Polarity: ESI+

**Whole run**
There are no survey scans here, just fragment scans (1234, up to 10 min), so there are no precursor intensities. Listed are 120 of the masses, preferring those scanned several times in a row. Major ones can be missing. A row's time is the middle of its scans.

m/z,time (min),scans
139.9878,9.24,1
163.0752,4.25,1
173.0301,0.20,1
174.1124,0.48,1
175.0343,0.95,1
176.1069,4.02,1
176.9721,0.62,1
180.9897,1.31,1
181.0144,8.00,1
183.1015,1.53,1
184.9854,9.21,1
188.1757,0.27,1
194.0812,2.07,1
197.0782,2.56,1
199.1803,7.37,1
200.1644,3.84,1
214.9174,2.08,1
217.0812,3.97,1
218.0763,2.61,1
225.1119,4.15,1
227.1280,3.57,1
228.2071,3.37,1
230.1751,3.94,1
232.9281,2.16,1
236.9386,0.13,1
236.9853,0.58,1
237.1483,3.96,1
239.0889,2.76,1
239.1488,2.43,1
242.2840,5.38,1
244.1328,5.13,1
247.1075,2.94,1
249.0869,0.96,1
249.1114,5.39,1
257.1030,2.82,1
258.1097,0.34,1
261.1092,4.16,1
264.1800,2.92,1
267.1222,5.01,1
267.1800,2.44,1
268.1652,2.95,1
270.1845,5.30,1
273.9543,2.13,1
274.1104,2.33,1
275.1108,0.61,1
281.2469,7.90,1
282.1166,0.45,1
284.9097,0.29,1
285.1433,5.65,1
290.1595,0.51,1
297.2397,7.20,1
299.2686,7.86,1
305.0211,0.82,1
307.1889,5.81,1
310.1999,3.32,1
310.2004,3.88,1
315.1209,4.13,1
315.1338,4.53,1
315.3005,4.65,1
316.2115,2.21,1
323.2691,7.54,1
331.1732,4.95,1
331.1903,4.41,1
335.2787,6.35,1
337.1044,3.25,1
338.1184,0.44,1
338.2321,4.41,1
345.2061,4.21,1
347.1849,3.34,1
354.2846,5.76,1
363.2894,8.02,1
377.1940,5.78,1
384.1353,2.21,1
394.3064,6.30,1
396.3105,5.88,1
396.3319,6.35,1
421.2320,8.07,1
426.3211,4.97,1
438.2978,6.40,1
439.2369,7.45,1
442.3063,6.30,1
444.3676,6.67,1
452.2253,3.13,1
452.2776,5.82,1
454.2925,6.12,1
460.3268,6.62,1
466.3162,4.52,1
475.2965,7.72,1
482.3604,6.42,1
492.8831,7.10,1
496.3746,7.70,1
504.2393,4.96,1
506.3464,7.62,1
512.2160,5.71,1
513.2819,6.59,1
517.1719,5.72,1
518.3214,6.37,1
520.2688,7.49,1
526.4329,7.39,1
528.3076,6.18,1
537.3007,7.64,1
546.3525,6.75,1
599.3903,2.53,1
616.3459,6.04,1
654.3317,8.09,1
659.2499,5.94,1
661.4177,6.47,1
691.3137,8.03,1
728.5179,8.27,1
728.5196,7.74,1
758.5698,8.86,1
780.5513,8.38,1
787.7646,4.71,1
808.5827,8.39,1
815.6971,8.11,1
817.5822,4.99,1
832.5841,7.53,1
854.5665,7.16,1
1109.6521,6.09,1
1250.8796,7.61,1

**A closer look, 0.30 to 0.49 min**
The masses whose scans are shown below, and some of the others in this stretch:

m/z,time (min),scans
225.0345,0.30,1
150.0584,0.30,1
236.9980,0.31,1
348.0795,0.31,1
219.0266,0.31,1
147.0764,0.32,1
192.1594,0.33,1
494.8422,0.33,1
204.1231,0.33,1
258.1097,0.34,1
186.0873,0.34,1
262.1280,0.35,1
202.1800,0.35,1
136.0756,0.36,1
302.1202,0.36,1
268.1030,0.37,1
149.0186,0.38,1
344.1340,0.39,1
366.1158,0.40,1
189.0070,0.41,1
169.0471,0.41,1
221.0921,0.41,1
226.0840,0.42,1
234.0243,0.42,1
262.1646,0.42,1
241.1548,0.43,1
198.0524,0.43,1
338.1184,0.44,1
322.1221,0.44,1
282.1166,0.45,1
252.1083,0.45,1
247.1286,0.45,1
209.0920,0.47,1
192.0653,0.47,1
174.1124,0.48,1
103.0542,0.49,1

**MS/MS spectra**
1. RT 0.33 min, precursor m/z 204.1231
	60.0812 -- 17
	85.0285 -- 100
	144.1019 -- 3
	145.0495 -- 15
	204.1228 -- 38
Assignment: Composition C9H18NO4+; not identified further. Likely class: Carboxylic acids and derivatives.
Peak formulas, by exact mass:
204.1228 = precursor
145.0495 = C6H9O4+ (C3H9N lost)
85.0285 = C4H5O2+
60.0812 = C3H10N+

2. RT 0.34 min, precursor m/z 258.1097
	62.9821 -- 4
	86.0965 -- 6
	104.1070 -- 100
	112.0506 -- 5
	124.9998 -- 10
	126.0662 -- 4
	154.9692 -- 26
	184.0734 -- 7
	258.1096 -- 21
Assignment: Composition C8H21NO6P+; not identified further.
Peak formulas, by exact mass:
258.1096 = precursor
184.0734 = C5H15NO4P+ (C3H6O2 lost)
124.9998 = C2H6O4P+
104.1070 = C5H14NO+
86.0965 = C5H12N+

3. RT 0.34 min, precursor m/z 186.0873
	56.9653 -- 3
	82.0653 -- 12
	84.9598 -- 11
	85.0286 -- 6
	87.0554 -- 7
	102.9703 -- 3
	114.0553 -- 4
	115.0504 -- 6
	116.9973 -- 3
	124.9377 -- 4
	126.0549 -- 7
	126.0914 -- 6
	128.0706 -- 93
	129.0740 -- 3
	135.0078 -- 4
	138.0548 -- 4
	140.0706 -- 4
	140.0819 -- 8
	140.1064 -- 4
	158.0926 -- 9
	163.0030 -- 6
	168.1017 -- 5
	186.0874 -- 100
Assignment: Composition C7H12N3O3+; not identified further.
Peak formulas, by exact mass:
186.0874 = precursor
158.0926 = C6H12N3O2+ (CO lost)
140.0819 = C6H10N3O+ (CH2O2 lost)
128.0706 = C6H10NO2+ (CH2N2O lost)
126.0549 = C6H8NO2+ (CH4N2O lost)
115.0504 = C4H7N2O2+ (C3H5NO lost)
114.0553 = C5H8NO2+ (C2H4N2O lost)
87.0554 = C3H7N2O+ (C4H5NO2 lost)
85.0286 = C4H5O2+
82.0653 = C5H8N+

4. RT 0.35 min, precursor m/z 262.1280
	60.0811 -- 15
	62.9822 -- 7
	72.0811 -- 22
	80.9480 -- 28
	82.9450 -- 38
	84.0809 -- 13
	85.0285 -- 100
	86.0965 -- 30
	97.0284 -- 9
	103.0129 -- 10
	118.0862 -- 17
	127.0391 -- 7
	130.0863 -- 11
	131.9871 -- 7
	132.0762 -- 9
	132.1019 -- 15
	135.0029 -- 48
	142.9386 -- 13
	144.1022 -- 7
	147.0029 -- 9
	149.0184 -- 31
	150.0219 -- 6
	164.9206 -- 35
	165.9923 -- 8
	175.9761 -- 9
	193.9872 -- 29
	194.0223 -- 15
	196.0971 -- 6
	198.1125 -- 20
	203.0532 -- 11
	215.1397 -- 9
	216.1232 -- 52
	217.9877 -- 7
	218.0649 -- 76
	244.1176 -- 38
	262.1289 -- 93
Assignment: Fragments are those of a acylcarnitine. Mass fits CAR 4:1;O2, C11H19NO6, as [M+H]+.
Peak formulas, by exact mass:
262.1289 = precursor
244.1176 = C11H18NO5+ (H2O lost)
216.1232 = C10H18NO4+ (CH2O2 lost)
198.1125 = C10H16NO3+ (CH2O2 + H2O lost)
196.0971 = C10H14NO3+
144.1022 = C7H14NO2+
132.1019 = C6H14NO2+
130.0863 = C6H12NO2+
127.0391 = C6H7O3+
118.0862 = C5H12NO2+
97.0284 = C5H5O2+
86.0965 = C5H12N+
85.0285 = C4H5O2+
84.0809 = C5H10N+
72.0811 = C4H10N+
60.0811 = C3H10N+

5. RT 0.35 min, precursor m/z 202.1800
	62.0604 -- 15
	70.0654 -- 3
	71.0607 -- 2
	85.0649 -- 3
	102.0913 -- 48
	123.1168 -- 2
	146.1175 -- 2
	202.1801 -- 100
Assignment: Level 2: 4-Hydroxy-1-(2-hydroxyethyl)-2,2,6,6-tetramethylpiperidine | C11H23NO2 | [M+H]+ | CC1(C)CC(O)CC(C)(C)N1CCO Stereochemistry is not determined.
Peak formulas, by exact mass:
202.1801 = precursor
146.1175 = C7H16NO2+ (C4H8 lost)
123.1168 = C9H15+
102.0913 = C5H12NO+
85.0649 = C5H9O+
62.0604 = C2H8NO+

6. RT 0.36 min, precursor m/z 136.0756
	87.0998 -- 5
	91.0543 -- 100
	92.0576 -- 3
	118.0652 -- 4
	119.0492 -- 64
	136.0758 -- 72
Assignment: Composition C8H10NO+; not identified further.
Peak formulas, by exact mass:
136.0758 = precursor
119.0492 = C8H7O+ (NH3 lost)
118.0652 = C8H8N+ (H2O lost)
91.0543 = C7H7+ (CH3NO lost)

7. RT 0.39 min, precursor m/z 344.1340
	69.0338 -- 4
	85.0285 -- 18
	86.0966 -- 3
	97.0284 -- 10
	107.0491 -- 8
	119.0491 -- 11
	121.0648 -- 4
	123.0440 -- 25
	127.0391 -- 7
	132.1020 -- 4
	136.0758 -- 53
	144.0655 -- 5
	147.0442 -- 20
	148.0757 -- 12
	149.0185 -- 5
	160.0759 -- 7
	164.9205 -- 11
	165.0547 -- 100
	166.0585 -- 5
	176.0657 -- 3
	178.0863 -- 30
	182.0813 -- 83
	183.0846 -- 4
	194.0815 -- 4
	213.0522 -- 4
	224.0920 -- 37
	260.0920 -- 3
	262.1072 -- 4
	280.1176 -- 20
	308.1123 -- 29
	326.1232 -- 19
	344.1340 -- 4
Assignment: Composition C15H22NO8+; not identified further. Likely class: Carboxylic acids and derivatives.
Peak formulas, by exact mass:
344.1340 = precursor
326.1232 = C15H20NO7+ (H2O lost)
308.1123 = C15H18NO6+ (2 H2O lost)
280.1176 = C14H18NO5+ (CH2O2 + H2O lost)
262.1072 = C14H16NO4+
224.0920 = C11H14NO4+
182.0813 = C9H12NO3+
178.0863 = C10H12NO2+
165.0547 = C9H9O3+
160.0759 = C10H10NO+
148.0757 = C9H10NO+
147.0442 = C9H7O2+
144.0655 = C6H10NO3+
136.0758 = C8H10NO+
132.1020 = C6H14NO2+
127.0391 = C6H7O3+
123.0440 = C7H7O2+
121.0648 = C8H9O+
119.0491 = C8H7O+
107.0491 = C7H7O+
97.0284 = C5H5O2+
85.0285 = C4H5O2+
69.0338 = C4H5O+

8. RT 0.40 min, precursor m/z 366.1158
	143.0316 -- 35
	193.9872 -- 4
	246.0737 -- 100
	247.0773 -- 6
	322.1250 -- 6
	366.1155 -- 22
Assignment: Likely formula C15H21NO8 ([M+Na]+, ion C15H21NNaO8+).
Chance of each structure for C15H21NO8 [M+Na]+:
O=CC(NC(Cc1ccc(O)cc1)C(=O)O)C(O)C(O)C(O)CO (in silico) (0.09)
N-(1-deoxy-fructopyranos-1-yl)-tyrosine betaine, O=C(O)C(Cc1ccc(O)cc1)NCC1(O)OCC(O)C(O)C1O (0.07)
O=C(O)C(Cc1ccc(O)cc1)N=CC(O)C(O)C(O)C(O)CO (in silico) (0.03)
none of these (0.81)
Peak formulas, by exact mass:
366.1155 = precursor
246.0737 = C11H13NNaO4+
143.0316 = C4H8NaO4+

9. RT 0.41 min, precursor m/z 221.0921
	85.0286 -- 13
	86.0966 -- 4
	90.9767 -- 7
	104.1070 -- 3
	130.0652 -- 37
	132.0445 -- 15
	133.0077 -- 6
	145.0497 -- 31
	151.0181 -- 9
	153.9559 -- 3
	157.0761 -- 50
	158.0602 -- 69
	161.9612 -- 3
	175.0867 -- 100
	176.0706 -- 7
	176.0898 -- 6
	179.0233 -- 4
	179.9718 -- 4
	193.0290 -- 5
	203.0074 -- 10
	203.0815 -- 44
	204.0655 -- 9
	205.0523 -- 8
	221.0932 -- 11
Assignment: Likely formula C11H12N2O3 ([M+H]+, ion C11H13N2O3+).
Chance of each structure for C11H12N2O3 [M+H]+:
Oxindolylalanine, NC(CC1C(=O)Nc2ccccc21)C(=O)O (0.33)
O=C(O)C1CC2(O)c3ccccc3NC2N1 (0.12)
O=CC1CC2(O)c3ccccc3NC2(O)N1 (0.05)
none of these (0.50)
Peak formulas, by exact mass:
221.0932 = precursor
204.0655 = C11H10NO3+ (NH3 lost)
203.0815 = C11H11N2O2+ (H2O lost)
176.0706 = C10H10NO2+ (CH3NO lost)
175.0867 = C10H11N2O+ (CH2O2 lost)
158.0602 = C10H8NO+ (CH5NO2 lost)
157.0761 = C10H9N2+ (CH2O2 + H2O lost)
132.0445 = C8H6NO+ (C3H7NO2 lost)
130.0652 = C9H8N+ (C2H5NO3 lost)
85.0286 = C4H5O2+

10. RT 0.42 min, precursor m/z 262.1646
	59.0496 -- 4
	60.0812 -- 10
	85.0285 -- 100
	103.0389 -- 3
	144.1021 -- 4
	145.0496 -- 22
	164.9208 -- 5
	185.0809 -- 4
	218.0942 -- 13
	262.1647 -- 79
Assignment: Fragments are those of a acylcarnitine. Mass fits CAR 5:0;O, C12H23NO5, as [M+H]+.
Peak formulas, by exact mass:
262.1647 = precursor
145.0496 = C6H9O4+
85.0285 = C4H5O2+
60.0812 = C3H10N+

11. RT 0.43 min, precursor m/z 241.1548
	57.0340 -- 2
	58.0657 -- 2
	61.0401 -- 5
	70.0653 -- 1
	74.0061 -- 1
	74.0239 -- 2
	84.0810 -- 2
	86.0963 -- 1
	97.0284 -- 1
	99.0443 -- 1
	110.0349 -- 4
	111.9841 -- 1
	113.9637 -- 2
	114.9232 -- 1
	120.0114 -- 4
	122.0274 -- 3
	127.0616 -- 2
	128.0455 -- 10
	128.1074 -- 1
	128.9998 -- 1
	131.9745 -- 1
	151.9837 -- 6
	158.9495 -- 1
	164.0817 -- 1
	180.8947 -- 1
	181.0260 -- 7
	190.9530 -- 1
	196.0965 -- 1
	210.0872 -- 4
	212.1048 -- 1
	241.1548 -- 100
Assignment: Tentative composition C12H21N2O3+. This scan alone may not settle the call.

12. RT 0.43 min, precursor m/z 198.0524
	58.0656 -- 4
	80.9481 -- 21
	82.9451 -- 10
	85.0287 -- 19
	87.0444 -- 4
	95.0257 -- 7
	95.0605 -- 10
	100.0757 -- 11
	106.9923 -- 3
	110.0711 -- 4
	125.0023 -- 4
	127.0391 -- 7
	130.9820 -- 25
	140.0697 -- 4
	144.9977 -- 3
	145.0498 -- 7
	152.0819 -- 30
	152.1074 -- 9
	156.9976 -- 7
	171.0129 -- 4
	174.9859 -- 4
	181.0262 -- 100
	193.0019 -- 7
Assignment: Tentative composition C7H13KNO3+. This ion alone may not settle the call.
Peak formulas, by exact mass:
181.0262 = C7H10KO3+ (NH3 lost)
127.0391 = C6H7O3+
100.0757 = C5H10NO+ (C2H3KO2 lost)
95.0257 = C4H8K+
87.0444 = C4H7O2+
85.0287 = C4H5O2+
58.0656 = C3H8N+

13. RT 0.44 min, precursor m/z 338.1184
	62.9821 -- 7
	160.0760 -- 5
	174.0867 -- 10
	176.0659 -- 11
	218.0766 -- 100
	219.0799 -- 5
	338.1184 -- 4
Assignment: Neutral losses: C6H10O5 to 176.0659. Small ions: 174.0867 C6H12N3O3+. No confident formula. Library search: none.

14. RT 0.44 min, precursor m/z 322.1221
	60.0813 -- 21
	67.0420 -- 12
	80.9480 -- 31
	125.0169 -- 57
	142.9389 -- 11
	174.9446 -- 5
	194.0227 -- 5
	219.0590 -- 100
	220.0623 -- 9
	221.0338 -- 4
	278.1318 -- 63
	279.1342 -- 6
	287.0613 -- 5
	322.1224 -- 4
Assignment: Neutral losses: CO2 to 278.1318. Small ions: 60.0813 C3H10N+. Ranked ion formulas (unconfirmed): C15H20N3O3S+ 0.41. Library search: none.

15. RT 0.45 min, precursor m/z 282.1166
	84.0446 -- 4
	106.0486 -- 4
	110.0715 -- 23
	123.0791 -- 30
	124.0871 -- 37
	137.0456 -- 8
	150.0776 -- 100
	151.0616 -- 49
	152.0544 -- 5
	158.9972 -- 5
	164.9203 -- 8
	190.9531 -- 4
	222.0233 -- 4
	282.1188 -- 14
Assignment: Tentative composition C11H16N5O4+.
Peak formulas, by exact mass:
282.1188 = precursor
151.0616 = C6H7N4O+
150.0776 = C6H8N5+
137.0456 = C5H5N4O+
124.0871 = C6H10N3+
123.0791 = C6H9N3+•
110.0715 = C5H8N3+
84.0446 = C4H6NO+

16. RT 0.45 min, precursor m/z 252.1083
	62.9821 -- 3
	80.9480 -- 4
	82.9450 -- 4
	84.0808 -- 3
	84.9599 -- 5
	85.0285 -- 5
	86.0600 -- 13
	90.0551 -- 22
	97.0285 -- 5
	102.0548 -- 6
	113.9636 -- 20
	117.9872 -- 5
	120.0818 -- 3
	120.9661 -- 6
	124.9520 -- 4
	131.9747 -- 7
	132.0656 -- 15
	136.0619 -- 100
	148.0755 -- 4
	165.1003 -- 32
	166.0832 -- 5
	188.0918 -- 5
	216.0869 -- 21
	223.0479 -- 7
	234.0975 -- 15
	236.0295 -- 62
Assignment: Tentative composition C9H18NO7+. This scan alone may not settle the call.

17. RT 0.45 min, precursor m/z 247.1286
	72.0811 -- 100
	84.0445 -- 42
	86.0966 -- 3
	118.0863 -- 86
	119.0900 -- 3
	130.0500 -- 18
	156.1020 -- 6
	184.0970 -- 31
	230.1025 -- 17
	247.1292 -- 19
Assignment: [M+H]+ of C10H18N2O5, probably gamma-glutamylvaline, CC(C)C(NC(=O)CCC(N)C(=O)O)C(=O)O. Likely class: Carboxylic acids and derivatives.
Chance of each structure for C10H18N2O5 [M+H]+:
gamma-glutamylvaline, CC(C)C(NC(=O)CCC(N)C(=O)O)C(=O)O (0.71)
2-amino-5-[[(1S)-1-carboxybutyl]amino]-5-oxopentanoic acid, CCCC(NC(=O)CCC(N)C(=O)O)C(=O)O (0.04)
none of these (0.25)
Peak formulas, by exact mass:
247.1292 = precursor
230.1025 = C10H16NO5+ (NH3 lost)
184.0970 = C9H14NO3+ (CH5NO2 lost)
156.1020 = C8H14NO2+ (C2H5NO3 lost)
130.0500 = C5H8NO3+ (*C(=O)CCC(N)C(=O)O)
118.0863 = C5H12NO2+ (*NC(C(=O)O)C(C)C)
84.0445 = C4H6NO+
72.0811 = C4H10N+ valine immonium

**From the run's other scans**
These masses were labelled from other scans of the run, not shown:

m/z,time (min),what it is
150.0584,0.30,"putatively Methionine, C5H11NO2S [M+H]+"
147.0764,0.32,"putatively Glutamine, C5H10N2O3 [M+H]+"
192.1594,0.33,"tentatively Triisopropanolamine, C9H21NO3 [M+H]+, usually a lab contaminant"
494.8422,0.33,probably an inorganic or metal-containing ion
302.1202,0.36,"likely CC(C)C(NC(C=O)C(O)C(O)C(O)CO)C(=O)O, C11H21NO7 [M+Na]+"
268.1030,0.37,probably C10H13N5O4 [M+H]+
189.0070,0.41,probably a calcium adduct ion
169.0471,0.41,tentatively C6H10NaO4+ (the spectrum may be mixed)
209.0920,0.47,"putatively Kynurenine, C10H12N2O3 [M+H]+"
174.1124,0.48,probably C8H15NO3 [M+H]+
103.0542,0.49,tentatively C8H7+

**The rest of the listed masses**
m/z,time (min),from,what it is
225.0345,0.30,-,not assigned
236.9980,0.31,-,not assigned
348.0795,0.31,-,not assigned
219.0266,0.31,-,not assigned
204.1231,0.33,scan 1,C9H18NO4+
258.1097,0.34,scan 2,C8H21NO6P+
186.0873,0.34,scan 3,C7H12N3O3+
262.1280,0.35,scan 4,"CAR 4:1;O2, C11H19NO6 [M+H]+"
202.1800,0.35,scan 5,"putatively 4-Hydroxy-1-(2-hydroxyethyl)-2,2,6,6-tetramethylpiperidine, C11H23NO2 [M+H]+, usually a lab contaminant"
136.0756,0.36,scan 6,C8H10NO+
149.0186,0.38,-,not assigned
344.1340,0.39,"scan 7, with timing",probably [M+H]+ of the molecule that gives 366.1158 (C15H21NO8)
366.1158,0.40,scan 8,probably C15H21NO8 [M+Na]+
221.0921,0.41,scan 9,probably C11H12N2O3 [M+H]+
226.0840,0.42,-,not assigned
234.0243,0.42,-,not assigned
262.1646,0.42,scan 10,"CAR 5:0;O, C12H23NO5 [M+H]+"
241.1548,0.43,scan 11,tentatively C12H21N2O3+
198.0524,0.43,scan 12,tentatively C7H13KNO3+
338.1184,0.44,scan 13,not assigned
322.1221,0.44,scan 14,not assigned
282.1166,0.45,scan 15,tentatively C11H16N5O4+
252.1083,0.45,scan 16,tentatively C9H18NO7+
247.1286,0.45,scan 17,"likely gamma-glutamylvaline, C10H18N2O5 [M+H]+"
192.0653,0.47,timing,probably [M+H-NH3]+ of the molecule that gives 209.0920 (putatively Kynurenine)

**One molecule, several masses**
- At 0.40 min, 2 masses probably come from one molecule, C15H21NO8: 366.1158 [M+Na]+ and 344.1340 [M+H]+.
- At 0.47 min, 2 masses probably come from one molecule, putatively Kynurenine (C10H12N2O3): 209.0920 [M+H]+ and 192.0653 [M+H-NH3]+.